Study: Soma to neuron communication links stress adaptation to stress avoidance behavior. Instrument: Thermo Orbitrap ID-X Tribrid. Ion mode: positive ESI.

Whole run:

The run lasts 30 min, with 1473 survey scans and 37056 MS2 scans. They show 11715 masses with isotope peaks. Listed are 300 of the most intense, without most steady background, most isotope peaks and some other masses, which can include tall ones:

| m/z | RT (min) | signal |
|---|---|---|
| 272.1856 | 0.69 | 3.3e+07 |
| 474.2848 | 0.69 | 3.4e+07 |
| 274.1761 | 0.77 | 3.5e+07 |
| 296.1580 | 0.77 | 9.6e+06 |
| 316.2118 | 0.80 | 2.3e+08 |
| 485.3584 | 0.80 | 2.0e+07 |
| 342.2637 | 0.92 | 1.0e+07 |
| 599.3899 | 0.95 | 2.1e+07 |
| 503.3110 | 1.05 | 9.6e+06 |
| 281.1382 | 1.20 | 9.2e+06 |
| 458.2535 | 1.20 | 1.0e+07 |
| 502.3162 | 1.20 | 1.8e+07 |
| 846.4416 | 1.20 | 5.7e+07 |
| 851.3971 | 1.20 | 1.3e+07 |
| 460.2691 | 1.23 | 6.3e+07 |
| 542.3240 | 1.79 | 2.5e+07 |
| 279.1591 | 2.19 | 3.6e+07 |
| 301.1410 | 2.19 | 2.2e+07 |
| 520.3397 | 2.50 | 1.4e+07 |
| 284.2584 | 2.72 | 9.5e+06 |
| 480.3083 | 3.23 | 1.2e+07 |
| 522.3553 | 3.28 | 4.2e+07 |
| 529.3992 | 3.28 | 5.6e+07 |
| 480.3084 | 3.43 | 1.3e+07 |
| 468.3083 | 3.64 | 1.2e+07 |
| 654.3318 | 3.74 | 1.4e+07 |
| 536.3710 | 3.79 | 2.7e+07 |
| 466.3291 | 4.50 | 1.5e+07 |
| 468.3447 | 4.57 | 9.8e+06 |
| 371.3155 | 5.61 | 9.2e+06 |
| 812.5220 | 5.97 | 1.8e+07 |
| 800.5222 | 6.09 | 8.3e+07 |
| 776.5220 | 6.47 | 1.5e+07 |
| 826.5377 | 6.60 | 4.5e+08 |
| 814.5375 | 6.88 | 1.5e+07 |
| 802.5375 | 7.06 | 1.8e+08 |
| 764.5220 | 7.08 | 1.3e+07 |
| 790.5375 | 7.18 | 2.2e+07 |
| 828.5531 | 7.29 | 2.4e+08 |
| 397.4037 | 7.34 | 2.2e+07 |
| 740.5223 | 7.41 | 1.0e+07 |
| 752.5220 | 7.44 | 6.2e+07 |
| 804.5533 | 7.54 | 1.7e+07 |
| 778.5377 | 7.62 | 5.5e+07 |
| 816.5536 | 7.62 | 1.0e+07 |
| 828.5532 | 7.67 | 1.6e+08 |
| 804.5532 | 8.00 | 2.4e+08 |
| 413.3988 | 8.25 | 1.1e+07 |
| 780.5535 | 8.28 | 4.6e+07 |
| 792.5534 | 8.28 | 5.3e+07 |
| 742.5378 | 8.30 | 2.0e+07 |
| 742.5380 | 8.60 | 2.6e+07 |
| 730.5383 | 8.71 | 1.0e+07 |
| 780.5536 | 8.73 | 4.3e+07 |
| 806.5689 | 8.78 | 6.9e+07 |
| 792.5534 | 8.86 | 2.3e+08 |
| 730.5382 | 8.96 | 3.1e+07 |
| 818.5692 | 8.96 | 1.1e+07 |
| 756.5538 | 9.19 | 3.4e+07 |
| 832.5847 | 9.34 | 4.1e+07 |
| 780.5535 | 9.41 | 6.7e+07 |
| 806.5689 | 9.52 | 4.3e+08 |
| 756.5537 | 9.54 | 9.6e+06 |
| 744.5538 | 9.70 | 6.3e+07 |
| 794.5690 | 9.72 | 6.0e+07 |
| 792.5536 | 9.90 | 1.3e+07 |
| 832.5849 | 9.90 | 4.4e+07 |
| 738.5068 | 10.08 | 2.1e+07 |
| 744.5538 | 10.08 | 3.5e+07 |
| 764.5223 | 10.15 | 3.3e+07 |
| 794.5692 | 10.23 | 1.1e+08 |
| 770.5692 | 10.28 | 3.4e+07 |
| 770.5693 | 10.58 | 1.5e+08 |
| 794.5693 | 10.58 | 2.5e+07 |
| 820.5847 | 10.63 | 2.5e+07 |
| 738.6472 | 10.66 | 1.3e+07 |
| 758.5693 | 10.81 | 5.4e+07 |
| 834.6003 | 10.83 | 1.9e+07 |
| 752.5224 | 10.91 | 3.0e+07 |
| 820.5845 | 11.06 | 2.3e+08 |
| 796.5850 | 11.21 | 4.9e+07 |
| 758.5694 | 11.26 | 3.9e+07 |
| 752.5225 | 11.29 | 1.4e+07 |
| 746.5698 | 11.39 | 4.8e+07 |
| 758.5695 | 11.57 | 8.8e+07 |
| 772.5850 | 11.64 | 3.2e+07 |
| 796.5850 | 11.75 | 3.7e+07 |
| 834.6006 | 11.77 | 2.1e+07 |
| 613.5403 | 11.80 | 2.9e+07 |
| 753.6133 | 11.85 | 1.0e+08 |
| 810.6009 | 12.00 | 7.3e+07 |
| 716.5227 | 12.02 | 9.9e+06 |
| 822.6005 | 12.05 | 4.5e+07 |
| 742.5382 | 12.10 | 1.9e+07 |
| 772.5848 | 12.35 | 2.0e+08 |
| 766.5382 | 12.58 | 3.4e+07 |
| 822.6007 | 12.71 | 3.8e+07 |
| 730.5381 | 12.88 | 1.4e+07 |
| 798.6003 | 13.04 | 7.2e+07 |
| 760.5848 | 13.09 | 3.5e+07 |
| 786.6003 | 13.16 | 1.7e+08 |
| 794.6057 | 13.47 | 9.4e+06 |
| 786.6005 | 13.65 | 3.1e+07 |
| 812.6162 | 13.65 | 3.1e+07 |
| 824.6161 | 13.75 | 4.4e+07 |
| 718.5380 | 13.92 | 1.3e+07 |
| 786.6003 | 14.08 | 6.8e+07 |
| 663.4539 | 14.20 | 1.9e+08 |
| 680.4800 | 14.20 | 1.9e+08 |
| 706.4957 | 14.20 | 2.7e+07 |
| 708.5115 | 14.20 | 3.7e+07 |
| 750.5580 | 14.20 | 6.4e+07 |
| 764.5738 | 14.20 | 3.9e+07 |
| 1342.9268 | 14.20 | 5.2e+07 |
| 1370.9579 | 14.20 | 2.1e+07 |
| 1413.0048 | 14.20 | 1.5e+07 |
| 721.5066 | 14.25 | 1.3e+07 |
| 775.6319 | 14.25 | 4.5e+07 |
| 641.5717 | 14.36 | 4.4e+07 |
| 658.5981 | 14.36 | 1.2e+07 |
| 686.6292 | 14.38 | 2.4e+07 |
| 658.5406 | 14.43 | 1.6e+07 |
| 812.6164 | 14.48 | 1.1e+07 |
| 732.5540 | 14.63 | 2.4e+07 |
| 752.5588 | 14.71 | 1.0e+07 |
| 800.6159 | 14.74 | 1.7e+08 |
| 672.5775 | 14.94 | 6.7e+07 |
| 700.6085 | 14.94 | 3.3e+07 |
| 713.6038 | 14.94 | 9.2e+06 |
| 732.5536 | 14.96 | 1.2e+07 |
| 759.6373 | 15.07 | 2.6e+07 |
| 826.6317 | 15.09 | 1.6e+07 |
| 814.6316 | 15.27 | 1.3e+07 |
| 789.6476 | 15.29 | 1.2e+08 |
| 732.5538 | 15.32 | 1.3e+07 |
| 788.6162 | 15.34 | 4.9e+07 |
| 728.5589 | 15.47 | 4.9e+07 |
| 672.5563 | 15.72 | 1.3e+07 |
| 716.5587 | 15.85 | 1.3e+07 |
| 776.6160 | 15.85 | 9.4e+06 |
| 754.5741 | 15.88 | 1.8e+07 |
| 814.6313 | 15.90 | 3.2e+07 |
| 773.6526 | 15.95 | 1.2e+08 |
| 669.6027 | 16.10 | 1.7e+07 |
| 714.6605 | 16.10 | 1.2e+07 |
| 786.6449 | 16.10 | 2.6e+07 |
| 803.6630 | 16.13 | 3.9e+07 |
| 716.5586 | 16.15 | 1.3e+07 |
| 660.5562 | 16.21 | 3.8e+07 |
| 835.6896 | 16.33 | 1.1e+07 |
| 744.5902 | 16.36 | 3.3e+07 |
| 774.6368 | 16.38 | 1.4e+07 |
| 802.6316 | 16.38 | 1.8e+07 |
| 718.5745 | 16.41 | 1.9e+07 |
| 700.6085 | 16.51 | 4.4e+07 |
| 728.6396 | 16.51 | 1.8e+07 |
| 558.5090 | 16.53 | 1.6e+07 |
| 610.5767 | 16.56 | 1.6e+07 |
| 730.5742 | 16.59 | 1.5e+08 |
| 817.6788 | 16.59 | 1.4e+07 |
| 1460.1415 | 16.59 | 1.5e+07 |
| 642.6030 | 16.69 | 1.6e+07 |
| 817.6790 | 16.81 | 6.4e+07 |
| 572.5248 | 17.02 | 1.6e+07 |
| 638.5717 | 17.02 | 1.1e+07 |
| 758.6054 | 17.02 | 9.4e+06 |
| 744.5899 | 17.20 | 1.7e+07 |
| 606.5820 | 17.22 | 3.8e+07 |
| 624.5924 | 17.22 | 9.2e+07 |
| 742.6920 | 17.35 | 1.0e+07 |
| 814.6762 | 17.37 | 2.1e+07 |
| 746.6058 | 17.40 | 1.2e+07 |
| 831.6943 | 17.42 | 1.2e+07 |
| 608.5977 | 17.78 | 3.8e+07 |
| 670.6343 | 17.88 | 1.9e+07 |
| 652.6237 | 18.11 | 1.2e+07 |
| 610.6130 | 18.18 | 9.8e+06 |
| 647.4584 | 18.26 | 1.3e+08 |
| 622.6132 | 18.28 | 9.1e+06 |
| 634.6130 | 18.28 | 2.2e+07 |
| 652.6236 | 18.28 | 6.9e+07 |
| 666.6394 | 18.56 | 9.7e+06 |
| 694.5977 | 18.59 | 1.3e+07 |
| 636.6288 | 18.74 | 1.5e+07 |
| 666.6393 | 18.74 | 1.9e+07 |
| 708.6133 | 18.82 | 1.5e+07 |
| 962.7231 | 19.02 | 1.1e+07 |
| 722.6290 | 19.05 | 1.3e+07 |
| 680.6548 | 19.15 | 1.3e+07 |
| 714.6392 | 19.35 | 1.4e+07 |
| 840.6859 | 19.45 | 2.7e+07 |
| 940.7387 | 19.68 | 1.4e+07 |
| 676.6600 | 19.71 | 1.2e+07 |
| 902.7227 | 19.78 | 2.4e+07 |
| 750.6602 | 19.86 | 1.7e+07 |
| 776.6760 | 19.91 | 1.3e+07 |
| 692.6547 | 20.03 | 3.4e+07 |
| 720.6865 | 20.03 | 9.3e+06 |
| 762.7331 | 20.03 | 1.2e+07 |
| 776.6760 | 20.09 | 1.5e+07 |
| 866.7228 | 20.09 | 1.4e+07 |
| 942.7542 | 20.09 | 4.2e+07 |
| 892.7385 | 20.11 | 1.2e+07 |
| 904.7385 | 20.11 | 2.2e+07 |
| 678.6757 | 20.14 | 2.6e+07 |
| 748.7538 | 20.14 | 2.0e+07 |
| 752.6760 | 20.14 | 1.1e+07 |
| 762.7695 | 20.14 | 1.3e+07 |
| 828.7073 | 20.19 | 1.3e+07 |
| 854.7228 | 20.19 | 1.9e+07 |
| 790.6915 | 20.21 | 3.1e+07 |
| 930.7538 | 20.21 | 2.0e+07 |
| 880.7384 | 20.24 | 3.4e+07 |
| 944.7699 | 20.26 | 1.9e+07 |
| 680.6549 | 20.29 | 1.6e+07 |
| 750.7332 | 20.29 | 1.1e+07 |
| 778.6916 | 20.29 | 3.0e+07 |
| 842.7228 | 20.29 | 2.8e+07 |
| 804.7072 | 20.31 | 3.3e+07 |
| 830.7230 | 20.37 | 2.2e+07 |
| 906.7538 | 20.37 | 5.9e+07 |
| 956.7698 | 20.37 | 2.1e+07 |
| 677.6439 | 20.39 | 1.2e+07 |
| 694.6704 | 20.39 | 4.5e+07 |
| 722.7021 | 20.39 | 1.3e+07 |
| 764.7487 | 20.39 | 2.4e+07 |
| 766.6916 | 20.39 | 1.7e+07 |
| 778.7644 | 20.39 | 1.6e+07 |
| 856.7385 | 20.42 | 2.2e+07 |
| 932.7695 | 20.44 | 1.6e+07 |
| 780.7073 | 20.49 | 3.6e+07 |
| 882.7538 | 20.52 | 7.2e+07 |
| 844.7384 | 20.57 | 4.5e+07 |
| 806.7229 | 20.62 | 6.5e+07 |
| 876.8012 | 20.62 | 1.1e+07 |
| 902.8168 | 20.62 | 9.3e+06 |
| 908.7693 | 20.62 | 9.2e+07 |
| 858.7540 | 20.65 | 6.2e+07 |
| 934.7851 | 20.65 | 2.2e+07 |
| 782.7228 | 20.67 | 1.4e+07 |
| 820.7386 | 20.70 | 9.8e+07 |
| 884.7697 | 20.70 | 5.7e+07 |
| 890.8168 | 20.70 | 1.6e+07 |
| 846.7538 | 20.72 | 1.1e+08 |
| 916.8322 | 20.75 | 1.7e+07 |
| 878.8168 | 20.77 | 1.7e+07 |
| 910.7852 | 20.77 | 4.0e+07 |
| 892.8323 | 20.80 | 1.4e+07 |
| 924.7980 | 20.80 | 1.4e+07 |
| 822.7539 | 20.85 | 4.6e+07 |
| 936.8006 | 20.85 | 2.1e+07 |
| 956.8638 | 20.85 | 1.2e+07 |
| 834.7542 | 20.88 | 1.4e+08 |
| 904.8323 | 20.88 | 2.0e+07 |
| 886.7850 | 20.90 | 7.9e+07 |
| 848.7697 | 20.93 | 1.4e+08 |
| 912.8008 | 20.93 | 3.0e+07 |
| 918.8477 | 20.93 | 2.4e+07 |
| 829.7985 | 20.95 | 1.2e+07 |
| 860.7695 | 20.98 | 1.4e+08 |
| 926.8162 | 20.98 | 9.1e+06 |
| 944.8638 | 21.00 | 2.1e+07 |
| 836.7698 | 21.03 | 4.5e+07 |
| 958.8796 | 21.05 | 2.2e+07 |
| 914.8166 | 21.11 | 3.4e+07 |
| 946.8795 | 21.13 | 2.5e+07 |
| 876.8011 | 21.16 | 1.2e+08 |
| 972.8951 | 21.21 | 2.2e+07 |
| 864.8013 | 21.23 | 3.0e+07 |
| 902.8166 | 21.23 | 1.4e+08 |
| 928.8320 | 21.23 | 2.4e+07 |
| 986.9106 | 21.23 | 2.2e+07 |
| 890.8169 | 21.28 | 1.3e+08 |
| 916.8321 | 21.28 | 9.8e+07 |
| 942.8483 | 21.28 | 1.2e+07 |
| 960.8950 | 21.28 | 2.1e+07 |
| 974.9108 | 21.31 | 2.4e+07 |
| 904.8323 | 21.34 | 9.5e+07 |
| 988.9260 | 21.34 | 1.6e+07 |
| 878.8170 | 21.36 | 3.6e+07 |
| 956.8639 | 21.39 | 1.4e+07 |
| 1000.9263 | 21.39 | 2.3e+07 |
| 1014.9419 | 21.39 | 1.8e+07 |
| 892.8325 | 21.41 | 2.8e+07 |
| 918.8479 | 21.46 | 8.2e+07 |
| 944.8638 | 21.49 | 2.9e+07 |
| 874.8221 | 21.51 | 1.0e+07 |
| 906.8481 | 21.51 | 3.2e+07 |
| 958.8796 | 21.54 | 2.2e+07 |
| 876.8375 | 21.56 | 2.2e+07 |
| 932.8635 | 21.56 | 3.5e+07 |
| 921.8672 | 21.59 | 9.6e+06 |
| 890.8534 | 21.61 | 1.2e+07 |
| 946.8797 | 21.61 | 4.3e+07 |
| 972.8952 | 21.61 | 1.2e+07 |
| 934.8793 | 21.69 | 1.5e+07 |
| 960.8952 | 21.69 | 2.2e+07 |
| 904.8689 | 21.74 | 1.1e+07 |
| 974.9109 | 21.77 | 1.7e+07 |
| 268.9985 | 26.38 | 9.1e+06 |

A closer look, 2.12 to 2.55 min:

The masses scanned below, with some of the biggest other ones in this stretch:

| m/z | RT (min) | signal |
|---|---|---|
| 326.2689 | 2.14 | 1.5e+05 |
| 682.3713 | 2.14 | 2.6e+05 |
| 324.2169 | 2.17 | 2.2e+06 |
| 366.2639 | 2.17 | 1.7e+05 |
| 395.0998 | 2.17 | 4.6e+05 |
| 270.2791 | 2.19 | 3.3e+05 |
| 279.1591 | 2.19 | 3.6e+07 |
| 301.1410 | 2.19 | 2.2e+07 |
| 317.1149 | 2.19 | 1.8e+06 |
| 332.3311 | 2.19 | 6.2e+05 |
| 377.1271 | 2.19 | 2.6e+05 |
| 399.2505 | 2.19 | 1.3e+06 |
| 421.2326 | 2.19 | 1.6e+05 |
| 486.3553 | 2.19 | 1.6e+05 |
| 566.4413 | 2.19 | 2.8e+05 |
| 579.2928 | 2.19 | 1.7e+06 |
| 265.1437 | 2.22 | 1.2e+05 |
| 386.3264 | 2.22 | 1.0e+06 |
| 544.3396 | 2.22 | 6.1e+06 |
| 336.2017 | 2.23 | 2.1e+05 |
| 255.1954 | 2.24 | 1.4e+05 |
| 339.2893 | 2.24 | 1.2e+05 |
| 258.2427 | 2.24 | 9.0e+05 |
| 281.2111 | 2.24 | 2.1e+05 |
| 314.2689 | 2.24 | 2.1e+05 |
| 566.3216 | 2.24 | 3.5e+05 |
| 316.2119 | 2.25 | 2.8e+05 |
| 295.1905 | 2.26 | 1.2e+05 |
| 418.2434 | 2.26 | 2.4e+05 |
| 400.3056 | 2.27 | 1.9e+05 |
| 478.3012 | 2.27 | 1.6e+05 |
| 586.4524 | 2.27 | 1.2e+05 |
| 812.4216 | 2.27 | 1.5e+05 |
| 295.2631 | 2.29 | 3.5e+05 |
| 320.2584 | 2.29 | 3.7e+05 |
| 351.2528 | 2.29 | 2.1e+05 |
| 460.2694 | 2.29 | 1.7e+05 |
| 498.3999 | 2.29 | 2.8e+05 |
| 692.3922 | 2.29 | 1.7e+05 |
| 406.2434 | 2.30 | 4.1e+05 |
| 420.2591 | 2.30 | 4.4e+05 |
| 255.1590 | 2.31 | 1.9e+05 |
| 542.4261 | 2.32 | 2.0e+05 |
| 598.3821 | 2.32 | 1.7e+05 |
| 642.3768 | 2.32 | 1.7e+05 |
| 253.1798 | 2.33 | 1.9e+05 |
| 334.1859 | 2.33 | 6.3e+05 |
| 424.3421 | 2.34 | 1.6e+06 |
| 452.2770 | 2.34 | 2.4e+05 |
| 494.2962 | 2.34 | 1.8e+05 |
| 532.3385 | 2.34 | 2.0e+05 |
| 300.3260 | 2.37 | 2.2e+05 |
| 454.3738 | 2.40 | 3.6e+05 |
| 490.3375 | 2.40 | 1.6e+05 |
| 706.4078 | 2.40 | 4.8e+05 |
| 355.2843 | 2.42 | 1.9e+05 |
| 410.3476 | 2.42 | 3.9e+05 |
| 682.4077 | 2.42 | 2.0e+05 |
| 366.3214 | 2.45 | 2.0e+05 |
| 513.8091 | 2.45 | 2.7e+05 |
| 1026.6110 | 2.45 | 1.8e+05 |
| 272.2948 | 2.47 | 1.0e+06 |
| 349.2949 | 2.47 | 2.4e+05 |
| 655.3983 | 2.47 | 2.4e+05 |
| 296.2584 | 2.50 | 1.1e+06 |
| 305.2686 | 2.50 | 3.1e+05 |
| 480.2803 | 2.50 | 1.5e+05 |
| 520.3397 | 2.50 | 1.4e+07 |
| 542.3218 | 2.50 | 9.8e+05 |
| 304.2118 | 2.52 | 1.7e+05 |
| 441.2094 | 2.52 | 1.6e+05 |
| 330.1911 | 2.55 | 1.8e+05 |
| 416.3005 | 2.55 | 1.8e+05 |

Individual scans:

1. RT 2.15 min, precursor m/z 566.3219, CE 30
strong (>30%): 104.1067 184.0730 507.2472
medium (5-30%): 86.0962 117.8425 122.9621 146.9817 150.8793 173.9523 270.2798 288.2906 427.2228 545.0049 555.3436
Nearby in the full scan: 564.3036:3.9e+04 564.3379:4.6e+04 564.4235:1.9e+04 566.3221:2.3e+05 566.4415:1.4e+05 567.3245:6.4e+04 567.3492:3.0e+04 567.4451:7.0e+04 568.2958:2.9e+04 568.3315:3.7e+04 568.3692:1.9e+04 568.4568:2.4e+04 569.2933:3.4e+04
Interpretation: Likely the lipid LPC 20:4 (C28H50NO7P, [M+Na]+).
Fragment ions:
  507.2472 C25H41NaO7P+ (loss of C3H9N)
  427.2228 C22H36O6P+ (loss of C6H14NNaO)
  146.9817 C2H5NaO4P+
  104.1067 C5H14NO+
  86.0962 C5H12N+

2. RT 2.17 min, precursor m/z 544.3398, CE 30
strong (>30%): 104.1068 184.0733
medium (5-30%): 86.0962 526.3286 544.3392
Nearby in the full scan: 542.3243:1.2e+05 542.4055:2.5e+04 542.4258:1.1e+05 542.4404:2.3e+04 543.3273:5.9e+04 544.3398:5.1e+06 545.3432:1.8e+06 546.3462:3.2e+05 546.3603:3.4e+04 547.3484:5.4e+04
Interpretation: Comes out with scan 1, and the two masses fit one molecule, C28H50NO7P, as [M+Na]+ there and [M+H]+ here. Fragments are those of a lysophosphatidylcholine. Mass fits LPC 20:4, C28H50NO7P, as [M+H]+.
Fragment ions:
  544.3392 C28H51NO7P+ precursor
  526.3286 C28H49NO6P+ (loss of H2O)
  184.0733 C5H15NO4P+
  104.1068 C5H14NO+
  86.0962 C5H12N+

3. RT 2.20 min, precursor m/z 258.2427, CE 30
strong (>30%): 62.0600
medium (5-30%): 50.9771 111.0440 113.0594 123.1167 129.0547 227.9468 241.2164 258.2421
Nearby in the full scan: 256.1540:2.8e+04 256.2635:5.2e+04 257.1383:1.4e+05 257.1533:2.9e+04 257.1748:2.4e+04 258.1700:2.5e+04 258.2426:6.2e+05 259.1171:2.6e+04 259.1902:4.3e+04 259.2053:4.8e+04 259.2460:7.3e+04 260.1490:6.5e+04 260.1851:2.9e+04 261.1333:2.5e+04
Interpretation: [M+H]+ of NAE 13:0, C15H31NO2 (rule-based lipid annotation). The spectrum gives chain length, not branching or attachment site.
Fragment ions:
  258.2421 C15H32NO2+ precursor
  241.2164 C15H29O2+ (loss of NH3)
  123.1167 C9H15+
  113.0594 C6H9O2+
  62.0600 C2H8NO+ (loss of C13H24O)

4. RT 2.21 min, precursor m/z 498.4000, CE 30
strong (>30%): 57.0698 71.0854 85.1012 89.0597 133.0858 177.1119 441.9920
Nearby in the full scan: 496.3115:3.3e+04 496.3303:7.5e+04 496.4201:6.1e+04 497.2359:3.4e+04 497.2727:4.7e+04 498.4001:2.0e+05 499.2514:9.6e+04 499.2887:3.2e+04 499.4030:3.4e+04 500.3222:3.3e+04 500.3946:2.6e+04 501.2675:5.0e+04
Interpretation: [M+NH4]+ of C25H52O8; a weak lead is CCCCCCCCCCCOCCOCCOCCOCCOCCOCCOCCO or something close to it. Class: Organooxygen compounds.
Fragment ions:
  177.1119 C8H17O4+
  133.0858 C6H13O3+
  89.0597 C4H9O2+
  85.1012 C6H13+
  71.0854 C5H11+
  57.0698 C4H9+

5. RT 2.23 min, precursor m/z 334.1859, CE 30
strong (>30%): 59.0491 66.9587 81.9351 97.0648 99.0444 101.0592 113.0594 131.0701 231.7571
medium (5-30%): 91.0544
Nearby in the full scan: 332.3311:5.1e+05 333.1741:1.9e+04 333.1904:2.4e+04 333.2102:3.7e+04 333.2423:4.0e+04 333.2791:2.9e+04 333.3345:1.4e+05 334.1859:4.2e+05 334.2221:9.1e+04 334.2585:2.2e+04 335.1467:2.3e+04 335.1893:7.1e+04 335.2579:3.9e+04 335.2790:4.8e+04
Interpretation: Ion C15H28NO7+, likely [M+NH4]+ of C15H24O7; structure open. This scan alone may not settle the call.
Fragment ions:
  131.0701 C6H11O3+
  113.0594 C6H9O2+
  101.0592 C5H9O2+
  99.0444 C5H7O2+
  97.0648 C6H9O+
  91.0544 C7H7+
  59.0491 C3H7O+

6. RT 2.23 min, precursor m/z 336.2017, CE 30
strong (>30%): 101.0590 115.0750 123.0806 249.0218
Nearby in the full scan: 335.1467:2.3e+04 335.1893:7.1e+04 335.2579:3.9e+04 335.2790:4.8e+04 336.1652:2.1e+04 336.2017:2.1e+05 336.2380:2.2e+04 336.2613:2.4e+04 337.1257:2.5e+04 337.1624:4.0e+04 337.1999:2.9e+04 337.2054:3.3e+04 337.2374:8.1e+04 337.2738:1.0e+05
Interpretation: Ion formula C15H30NO7+; adduct and structure open.
Fragment ions:
  123.0806 C8H11O+
  115.0750 C6H11O2+
  101.0590 C5H9O2+

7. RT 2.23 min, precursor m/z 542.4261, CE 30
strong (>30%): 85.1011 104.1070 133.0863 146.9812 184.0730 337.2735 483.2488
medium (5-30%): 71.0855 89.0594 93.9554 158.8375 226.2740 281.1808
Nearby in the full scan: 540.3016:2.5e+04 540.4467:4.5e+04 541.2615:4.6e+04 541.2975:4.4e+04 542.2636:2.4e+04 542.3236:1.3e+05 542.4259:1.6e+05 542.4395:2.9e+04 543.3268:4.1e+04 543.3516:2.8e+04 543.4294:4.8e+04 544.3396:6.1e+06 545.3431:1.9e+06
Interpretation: Fragments with one fitting formula: 104.1070 C5H14NO+, 89.0594 C4H9O2+, 85.1011 C6H13+, 71.0855 C5H11+. Often a marker: 104.1070 (choline), 89.0594 (polyethylene glycol unit); isomers are possible. The spectrum may be mixed.

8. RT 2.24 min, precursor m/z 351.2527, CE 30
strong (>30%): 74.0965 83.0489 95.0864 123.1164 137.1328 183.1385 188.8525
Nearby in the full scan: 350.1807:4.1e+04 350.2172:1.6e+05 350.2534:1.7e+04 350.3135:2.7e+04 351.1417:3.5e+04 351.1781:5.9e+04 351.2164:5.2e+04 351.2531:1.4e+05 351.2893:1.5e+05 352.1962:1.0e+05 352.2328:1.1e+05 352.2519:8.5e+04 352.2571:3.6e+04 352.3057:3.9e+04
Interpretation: Best ion formula, uncertain: C21H35O4+. The spectrum may be mixed.
Fragment ions:
  183.1385 C11H19O2+ (loss of C10H16O2)
  137.1328 C10H17+
  123.1164 C9H15+
  83.0489 C5H7O+

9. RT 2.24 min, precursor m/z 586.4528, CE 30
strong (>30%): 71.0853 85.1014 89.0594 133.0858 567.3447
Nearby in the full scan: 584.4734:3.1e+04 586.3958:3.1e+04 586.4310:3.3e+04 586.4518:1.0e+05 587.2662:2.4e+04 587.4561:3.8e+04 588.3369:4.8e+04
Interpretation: Ion C29H64NO10+, likely [M+NH4]+ of C29H60O10; structure open.
Fragment ions:
  133.0858 C6H13O3+
  89.0594 C4H9O2+
  85.1014 C6H13+
  71.0853 C5H11+
Ranked candidates for C29H60O10 [M+NH4]+:
  CCCCCCCCCCCOCCOCCOCCOCCOCCOCCOCCOCCOCCO 0.30
  none of these 0.70

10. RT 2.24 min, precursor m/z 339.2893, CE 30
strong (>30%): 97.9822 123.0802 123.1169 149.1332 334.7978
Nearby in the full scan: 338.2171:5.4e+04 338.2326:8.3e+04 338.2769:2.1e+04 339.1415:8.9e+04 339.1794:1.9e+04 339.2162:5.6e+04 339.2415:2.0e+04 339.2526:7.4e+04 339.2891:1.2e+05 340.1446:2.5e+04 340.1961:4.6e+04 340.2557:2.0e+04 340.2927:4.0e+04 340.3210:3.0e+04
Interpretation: Ion formula C21H39O3+; adduct and structure open. This scan alone may not settle the call. The spectrum may be mixed.

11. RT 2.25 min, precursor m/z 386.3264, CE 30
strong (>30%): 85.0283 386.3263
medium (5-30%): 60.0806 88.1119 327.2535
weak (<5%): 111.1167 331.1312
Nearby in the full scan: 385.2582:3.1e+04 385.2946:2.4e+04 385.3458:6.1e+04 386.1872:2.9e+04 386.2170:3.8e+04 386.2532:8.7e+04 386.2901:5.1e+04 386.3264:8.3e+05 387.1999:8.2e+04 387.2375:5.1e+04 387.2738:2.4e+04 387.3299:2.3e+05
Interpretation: acylcarnitine; CAR 15:0; C22H43NO4; [M+H]+.
Fragment ions:
  386.3263 C22H44NO4+ precursor
  111.1167 C8H15+
  88.1119 C5H14N+
  85.0283 C4H5O2+
  60.0806 C3H10N+

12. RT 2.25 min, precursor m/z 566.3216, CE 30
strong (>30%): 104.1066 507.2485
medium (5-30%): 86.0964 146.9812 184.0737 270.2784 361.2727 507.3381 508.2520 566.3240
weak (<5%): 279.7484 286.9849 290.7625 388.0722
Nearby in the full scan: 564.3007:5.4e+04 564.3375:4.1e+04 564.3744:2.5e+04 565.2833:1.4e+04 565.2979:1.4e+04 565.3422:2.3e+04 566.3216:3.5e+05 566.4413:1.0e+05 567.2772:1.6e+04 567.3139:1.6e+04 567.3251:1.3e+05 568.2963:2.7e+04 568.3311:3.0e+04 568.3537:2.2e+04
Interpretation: Likely the lipid LPC 20:4 (C28H50NO7P, [M+Na]+).
Fragment ions:
  566.3240 C28H50NNaO7P+ precursor
  507.2485 C25H41NaO7P+ (loss of C3H9N)
  361.2727 C23H37O3+
  270.2784 C17H36NO+
  146.9812 C2H5NaO4P+
  104.1066 C5H14NO+
  86.0964 C5H12N+

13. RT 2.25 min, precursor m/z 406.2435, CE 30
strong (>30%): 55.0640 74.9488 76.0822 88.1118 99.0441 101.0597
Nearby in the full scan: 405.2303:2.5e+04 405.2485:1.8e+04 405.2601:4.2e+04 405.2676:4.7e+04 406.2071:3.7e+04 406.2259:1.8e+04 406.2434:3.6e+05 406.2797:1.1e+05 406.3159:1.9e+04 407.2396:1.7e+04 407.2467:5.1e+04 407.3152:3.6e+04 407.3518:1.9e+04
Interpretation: Best ion formula, uncertain: C19H36NO8+. This scan alone may not settle the call.
Fragment ions:
  101.0597 C5H9O2+
  99.0441 C5H7O2+
  88.1118 C5H14N+

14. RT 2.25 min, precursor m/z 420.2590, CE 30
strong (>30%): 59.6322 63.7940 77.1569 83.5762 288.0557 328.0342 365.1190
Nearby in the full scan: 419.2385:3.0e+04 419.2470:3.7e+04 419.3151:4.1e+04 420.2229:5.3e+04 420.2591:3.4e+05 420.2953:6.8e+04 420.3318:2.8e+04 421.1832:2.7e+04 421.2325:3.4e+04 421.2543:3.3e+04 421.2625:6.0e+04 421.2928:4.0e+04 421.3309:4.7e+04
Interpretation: Best ion formula, uncertain: C20H38NO8+. This scan alone may not settle the call. Much of the strong signal is not assigned to this ion.

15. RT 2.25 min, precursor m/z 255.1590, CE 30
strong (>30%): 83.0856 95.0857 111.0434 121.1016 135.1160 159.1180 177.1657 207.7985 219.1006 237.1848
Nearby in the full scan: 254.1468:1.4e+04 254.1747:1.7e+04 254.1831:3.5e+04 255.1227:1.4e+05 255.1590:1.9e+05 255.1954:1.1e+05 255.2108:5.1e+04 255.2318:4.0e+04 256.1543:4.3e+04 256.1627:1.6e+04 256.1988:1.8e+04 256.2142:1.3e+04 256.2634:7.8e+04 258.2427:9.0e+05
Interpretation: Best ion formula, uncertain: C14H23O4+. This scan alone may not settle the call. The spectrum may be mixed.

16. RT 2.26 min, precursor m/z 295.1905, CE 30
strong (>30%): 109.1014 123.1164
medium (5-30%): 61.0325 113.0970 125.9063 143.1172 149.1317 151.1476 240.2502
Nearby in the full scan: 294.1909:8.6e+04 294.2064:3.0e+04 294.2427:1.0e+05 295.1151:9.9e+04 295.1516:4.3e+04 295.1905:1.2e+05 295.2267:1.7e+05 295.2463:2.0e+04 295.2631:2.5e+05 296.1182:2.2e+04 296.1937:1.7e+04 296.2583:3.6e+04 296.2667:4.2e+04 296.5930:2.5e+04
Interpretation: Best ion formula, uncertain: C17H27O4+. The spectrum may be mixed.
Fragment ions:
  151.1476 C11H19+ (loss of C6H8O4)
  149.1317 C11H17+ (loss of C6H10O4)
  123.1164 C9H15+ (loss of C8H12O4)
  109.1014 C8H13+ (loss of C9H14O4)

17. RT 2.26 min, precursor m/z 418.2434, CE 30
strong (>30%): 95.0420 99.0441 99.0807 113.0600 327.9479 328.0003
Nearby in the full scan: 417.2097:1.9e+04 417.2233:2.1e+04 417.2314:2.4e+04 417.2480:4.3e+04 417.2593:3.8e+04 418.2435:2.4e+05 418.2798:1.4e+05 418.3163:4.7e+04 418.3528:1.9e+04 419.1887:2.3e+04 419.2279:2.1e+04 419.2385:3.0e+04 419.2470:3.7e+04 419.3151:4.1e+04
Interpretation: Best ion formula, uncertain: C20H36NO8+. This scan alone may not settle the call.
Fragment ions:
  113.0600 C6H9O2+
  99.0807 C6H11O+
  99.0441 C5H7O2+

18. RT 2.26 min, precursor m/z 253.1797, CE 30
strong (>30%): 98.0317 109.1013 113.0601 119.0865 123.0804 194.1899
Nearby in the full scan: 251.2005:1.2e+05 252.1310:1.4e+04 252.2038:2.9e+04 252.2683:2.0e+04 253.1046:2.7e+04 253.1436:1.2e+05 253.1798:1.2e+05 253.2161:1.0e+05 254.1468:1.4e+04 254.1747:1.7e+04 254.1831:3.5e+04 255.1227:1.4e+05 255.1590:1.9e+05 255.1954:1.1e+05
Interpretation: Best ion formula, uncertain: C15H25O3+. The spectrum may be mixed.
Fragment ions:
  123.0804 C8H11O+ (loss of C7H14O2)
  113.0601 C6H9O2+ (loss of C9H16O)
  109.1013 C8H13+ (loss of C7H12O3)

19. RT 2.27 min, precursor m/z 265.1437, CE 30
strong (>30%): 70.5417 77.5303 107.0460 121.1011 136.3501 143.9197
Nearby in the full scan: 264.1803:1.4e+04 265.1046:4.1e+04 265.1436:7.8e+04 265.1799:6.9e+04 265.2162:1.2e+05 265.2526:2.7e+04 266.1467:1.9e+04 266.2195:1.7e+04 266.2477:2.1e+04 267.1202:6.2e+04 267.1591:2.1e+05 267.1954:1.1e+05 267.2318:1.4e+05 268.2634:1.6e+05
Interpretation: Best ion formula, uncertain: C15H21O4+. Another ion of the same compound would help confirm this. Much of the strong signal is not assigned to this ion. The spectrum may be mixed.

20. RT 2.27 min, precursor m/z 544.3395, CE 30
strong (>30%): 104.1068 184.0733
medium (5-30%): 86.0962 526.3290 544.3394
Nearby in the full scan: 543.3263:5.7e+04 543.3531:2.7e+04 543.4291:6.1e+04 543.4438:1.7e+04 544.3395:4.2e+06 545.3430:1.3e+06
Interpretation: Appears at about the same time as scan 1, and together they fit one molecule, C28H50NO7P, as [M+Na]+ there and [M+H]+ here. [M+H]+ of LPC 20:4, C28H50NO7P (rule-based lipid annotation).
Fragment ions:
  544.3394 C28H51NO7P+ precursor
  526.3290 C28H49NO6P+ (loss of H2O)
  184.0733 C5H15NO4P+
  104.1068 C5H14NO+
  86.0962 C5H12N+

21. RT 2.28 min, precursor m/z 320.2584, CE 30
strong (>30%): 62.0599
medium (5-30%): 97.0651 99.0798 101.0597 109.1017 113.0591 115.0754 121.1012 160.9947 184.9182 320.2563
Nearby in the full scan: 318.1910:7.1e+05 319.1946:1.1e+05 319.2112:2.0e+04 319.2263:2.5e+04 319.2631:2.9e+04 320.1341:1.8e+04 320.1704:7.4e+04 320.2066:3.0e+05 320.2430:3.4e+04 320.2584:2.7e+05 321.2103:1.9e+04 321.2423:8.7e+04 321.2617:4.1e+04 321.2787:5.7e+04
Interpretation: Tentatively the lipid NAE 18:4 (C20H33NO2, [M+H]+). The spectrum may be mixed.
Fragment ions:
  320.2563 C20H34NO2+ precursor
  121.1012 C9H13+ (loss of C11H21NO2)
  115.0754 C6H11O2+
  113.0591 C6H9O2+
  109.1017 C8H13+
  101.0597 C5H9O2+
  99.0798 C6H11O+
  97.0651 C6H9O+
  62.0599 C2H8NO+

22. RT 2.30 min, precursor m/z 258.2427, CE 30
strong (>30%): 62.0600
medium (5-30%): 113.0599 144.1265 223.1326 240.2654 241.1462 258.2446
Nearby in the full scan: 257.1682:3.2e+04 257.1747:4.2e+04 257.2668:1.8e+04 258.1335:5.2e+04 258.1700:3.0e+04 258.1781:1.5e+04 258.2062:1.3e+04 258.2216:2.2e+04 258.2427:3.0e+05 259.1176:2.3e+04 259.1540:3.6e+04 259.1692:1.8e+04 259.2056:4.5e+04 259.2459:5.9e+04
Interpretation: N-acylethanolamine; NAE 13:0; C15H31NO2; [M+H]+. The spectrum gives chain length, not branching or attachment site.
Fragment ions:
  258.2446 C15H32NO2+ precursor
  113.0599 C6H9O2+
  62.0600 C2H8NO+ (loss of C13H24O)

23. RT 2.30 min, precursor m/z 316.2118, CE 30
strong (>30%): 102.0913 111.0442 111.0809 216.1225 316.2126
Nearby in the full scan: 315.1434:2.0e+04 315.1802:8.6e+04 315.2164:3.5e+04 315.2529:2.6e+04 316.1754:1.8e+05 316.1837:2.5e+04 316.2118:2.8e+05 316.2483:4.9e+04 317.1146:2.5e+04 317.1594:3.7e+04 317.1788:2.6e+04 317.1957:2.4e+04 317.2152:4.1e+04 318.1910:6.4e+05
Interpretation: Ion formula C16H30NO5+; adduct and structure open.
Fragment ions:
  316.2126 C16H30NO5+ precursor
  216.1225 C10H18NO4+ (loss of C6H12O)
  111.0809 C7H11O+
  111.0442 C6H7O2+
  102.0913 C5H12NO+
Ranked candidates for C16H29NO5 [M+H]+:
  COC(=O)CCC(=O)OCCN1C(C)(C)CC(O)CC1(C)C 0.18
  none of these 0.82

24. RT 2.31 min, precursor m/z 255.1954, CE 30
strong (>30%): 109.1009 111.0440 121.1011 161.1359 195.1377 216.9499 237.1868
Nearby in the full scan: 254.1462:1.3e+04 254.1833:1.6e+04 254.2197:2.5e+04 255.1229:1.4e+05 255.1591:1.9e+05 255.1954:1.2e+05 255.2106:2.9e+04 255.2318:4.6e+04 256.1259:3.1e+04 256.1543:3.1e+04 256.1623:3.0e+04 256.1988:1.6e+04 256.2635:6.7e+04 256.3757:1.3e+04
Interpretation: Ion formula C15H27O3+; adduct and structure open.
Fragment ions:
  195.1377 C12H19O2+ (loss of C3H8O)
  121.1011 C9H13+ (loss of C6H14O3)
  111.0440 C6H7O2+ (loss of C9H20O)
  109.1009 C8H13+ (loss of C7H14O3)
Ranked candidates for C15H26O3 [M+H]+:
  CC1CC(O)C2C1CC1C(O)CC2(C)OC1(C)C 0.10
  COC(=O)C1(C)CC=C(CCCC(C)(C)O)CC1 0.04
  none of these 0.86

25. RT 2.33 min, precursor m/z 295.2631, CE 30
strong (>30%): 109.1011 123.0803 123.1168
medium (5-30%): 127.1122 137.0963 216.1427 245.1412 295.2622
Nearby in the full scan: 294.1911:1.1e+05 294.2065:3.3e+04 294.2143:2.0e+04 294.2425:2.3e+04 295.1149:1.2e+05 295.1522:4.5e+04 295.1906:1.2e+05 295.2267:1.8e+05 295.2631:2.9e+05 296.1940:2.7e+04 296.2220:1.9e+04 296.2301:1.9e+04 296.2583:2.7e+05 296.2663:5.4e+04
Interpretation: Ion formula C19H35O2+; adduct and structure open.
Fragment ions:
  295.2622 C19H35O2+ precursor
  137.0963 C9H13O+ (loss of C10H22O)
  127.1122 C8H15O+ (loss of C11H20O)
  123.1168 C9H15+ (loss of C10H20O2)
  123.0803 C8H11O+ (loss of C11H24O)
  109.1011 C8H13+ (loss of C11H22O2)

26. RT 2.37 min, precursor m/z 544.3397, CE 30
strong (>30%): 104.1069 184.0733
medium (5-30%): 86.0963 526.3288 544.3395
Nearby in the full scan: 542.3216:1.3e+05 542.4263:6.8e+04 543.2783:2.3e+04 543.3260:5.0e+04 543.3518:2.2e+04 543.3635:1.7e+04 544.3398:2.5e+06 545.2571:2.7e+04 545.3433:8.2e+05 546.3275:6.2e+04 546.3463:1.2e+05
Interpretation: This mass peaks at the same time as that of scan 1, and the two masses fit one molecule, C28H50NO7P, as [M+Na]+ there and [M+H]+ here. Level 3: LPC 20:4 | C28H50NO7P | [M+H]+.
Fragment ions:
  544.3395 C28H51NO7P+ precursor
  526.3288 C28H49NO6P+ (loss of H2O)
  184.0733 C5H15NO4P+
  104.1069 C5H14NO+
  86.0963 C5H12N+

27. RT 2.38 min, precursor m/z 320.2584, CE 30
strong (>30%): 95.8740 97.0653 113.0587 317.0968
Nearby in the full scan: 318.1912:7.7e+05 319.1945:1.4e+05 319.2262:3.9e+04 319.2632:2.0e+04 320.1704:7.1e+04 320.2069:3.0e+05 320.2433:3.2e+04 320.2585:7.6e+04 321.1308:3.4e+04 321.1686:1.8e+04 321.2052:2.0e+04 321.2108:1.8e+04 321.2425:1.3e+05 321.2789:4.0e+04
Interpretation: Ion formula C20H34NO2+; adduct and structure open.
Fragment ions:
  113.0587 C6H9O2+
  97.0653 C6H9O+
Ranked candidates for C20H30O2 [M+NH4]+:
  Methyltestosterone, CC12CCC(=O)C=C1CCC1C2CCC2(C)C1CCC2(C)O 0.26
  17beta-Hydroxy-7alpha-methylandrost-4-en-3-one, CC1CC2=CC(=O)CCC2(C)C2CCC3(C)C(O)CCC3C12 0.04
  CC1CC2C(CCC3(C)C(O)CCC23)C2(C)CCC(=O)C=C12 0.04
  none of these 0.66

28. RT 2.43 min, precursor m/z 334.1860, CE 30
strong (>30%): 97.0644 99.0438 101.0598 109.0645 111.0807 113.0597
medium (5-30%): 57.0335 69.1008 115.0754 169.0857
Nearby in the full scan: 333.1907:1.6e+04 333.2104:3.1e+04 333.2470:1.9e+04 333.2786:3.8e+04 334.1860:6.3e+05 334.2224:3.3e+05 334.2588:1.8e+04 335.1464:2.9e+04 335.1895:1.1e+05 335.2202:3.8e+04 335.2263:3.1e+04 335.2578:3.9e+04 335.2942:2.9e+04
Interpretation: Ion formula C15H28NO7+; adduct and structure open.
Fragment ions:
  169.0857 C9H13O3+ (loss of C6H15NO4)
  115.0754 C6H11O2+
  113.0597 C6H9O2+
  111.0807 C7H11O+
  109.0645 C7H9O+
  101.0598 C5H9O2+
  99.0438 C5H7O2+
  97.0644 C6H9O+
  57.0335 C3H5O+

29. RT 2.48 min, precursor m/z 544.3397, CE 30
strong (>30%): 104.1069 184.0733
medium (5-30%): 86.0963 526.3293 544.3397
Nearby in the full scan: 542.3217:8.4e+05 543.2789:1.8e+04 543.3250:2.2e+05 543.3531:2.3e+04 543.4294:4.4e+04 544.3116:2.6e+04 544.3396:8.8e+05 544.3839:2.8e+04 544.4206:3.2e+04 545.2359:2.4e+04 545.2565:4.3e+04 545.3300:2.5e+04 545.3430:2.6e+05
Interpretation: This mass peaks at the same time as that of scan 1, and together they fit one molecule, C28H50NO7P, as [M+Na]+ there and [M+H]+ here. LPC 20:4, C28H50NO7P, [M+H]+; lysophosphatidylcholine by its class-specific fragments.
Fragment ions:
  544.3397 C28H51NO7P+ precursor
  526.3293 C28H49NO6P+ (loss of H2O)
  184.0733 C5H15NO4P+
  104.1069 C5H14NO+
  86.0963 C5H12N+

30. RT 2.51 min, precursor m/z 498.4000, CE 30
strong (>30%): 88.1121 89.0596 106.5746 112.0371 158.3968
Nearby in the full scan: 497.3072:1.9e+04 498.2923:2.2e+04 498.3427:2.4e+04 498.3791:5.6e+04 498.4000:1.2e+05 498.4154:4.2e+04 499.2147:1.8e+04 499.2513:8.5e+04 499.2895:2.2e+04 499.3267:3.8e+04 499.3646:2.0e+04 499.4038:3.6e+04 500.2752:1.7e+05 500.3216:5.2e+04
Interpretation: Best ion formula, uncertain: C25H56NO8+. This scan alone may not settle the call. The spectrum may be mixed.
Fragment ions:
  89.0596 C4H9O2+

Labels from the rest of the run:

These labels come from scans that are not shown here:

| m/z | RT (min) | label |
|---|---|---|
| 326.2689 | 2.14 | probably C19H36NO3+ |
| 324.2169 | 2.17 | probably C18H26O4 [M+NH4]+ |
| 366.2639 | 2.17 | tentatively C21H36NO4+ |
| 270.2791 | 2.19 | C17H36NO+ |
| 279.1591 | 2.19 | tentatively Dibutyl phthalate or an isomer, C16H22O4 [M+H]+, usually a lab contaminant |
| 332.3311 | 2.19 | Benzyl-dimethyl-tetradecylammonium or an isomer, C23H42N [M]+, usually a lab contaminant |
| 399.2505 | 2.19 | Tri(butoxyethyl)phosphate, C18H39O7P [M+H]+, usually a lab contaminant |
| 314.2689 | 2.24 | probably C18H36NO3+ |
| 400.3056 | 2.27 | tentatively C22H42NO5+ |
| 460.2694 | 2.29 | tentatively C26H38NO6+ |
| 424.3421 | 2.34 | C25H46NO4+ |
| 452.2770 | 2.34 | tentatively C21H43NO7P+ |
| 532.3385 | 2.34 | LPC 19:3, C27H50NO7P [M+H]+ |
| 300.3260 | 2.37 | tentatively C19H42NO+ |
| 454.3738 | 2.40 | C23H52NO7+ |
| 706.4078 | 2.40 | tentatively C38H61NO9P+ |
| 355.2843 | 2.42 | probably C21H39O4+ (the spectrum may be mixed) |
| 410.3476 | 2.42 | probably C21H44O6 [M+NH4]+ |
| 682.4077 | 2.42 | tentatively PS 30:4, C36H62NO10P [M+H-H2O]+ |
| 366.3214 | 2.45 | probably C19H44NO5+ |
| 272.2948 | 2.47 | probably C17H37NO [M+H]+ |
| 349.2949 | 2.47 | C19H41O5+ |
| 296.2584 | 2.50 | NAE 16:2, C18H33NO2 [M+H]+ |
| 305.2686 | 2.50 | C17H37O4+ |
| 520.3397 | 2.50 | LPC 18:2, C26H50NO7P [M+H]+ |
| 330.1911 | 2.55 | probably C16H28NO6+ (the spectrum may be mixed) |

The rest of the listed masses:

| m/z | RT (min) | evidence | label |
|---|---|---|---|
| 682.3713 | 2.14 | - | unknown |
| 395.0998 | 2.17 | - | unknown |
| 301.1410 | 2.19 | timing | probably [M+Na]+ of the molecule that gives 279.1591 (tentatively Dibutyl phthalate or an isomer), usually a lab contaminant |
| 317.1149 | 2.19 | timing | probably [M+K]+ of the molecule that gives 279.1591 (tentatively Dibutyl phthalate or an isomer), usually a lab contaminant |
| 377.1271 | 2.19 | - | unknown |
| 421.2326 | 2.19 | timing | probably [M+Na]+ of the molecule that gives 399.2505 (Tri(butoxyethyl)phosphate), usually a lab contaminant |
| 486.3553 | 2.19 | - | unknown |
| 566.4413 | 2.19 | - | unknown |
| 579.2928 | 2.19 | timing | probably [2M+Na]+ of the molecule that gives 279.1591 (tentatively Dibutyl phthalate or an isomer), usually a lab contaminant |
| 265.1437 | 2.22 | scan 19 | tentatively C15H21O4+ (the spectrum may be mixed) |
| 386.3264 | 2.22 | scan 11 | CAR 15:0, C22H43NO4 [M+H]+ |
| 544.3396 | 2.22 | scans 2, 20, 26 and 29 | LPC 20:4, C28H50NO7P [M+H]+ |
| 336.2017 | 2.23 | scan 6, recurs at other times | C15H30NO7+ (perhaps background, or a peak's tail) |
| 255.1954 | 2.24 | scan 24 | C15H27O3+ |
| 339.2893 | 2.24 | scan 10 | probably C21H39O3+ (the spectrum may be mixed) |
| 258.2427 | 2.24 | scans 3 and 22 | NAE 13:0, C15H31NO2 [M+H]+ |
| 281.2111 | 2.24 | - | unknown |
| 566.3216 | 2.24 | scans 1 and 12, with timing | probably [M+Na]+ of the molecule that gives 544.3396 (LPC 20:4) |
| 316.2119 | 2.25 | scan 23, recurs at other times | C16H30NO5+ (perhaps background, or a peak's tail) |
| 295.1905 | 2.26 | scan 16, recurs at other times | tentatively C17H27O4+ (the spectrum may be mixed) (perhaps background, or a peak's tail) |
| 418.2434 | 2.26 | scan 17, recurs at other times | tentatively C20H36NO8+ (perhaps background, or a peak's tail) |
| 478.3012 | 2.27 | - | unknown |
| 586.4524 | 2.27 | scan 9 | probably C29H60O10 [M+NH4]+ |
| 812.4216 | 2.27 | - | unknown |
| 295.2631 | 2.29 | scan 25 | C19H35O2+ |
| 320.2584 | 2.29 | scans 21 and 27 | tentatively NAE 18:4, C20H33NO2 [M+H]+ (the spectrum may be mixed) |
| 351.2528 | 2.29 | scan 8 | tentatively C21H35O4+ (the spectrum may be mixed) |
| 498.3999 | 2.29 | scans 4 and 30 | tentatively CCCCCCCCCCCOCCOCCOCCOCCOCCOCCOCCO or an isomer, C25H52O8 [M+NH4]+, usually a lab contaminant |
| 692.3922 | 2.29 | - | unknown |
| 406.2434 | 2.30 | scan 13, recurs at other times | tentatively C19H36NO8+ (perhaps background, or a peak's tail) |
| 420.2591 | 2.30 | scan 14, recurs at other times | tentatively C20H38NO8+ (the spectrum may be mixed) (perhaps background, or a peak's tail) |
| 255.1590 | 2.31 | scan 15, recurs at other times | tentatively C14H23O4+ (the spectrum may be mixed) (perhaps background, or a peak's tail) |
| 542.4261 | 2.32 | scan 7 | unknown |
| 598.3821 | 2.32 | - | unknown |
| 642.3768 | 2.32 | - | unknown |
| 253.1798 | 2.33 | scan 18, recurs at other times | tentatively C15H25O3+ (the spectrum may be mixed) (perhaps background, or a peak's tail) |
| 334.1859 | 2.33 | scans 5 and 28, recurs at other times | probably C15H24O7 [M+NH4]+ (perhaps background, or a peak's tail) |
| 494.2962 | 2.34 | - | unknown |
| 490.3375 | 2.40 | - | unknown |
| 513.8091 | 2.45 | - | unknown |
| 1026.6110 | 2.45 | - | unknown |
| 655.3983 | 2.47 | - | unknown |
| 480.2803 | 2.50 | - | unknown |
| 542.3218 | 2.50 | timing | probably [M+Na]+ of the molecule that gives 520.3397 (LPC 18:2) |
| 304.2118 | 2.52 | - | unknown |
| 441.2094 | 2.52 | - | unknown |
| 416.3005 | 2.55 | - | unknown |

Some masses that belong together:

- At 2.19 min, 2 masses probably come from one molecule, Tri(butoxyethyl)phosphate (C18H39O7P), usually a lab contaminant: 399.2505 [M+H]+ and 421.2326 [M+Na]+.
- At 2.19 min, 4 masses probably come from one molecule, tentatively Dibutyl phthalate or an isomer (C16H22O4), usually a lab contaminant: 279.1591 [M+H]+, 301.1410 [M+Na]+, 317.1149 [M+K]+ and 579.2928 [2M+Na]+.
- At 2.22 min, 2 masses probably come from one molecule, LPC 20:4 (C28H50NO7P): 544.3396 [M+H]+ and 566.3216 [M+Na]+.
- At 2.50 min, 2 masses probably come from one molecule, LPC 18:2 (C26H50NO7P): 520.3397 [M+H]+ and 542.3218 [M+Na]+.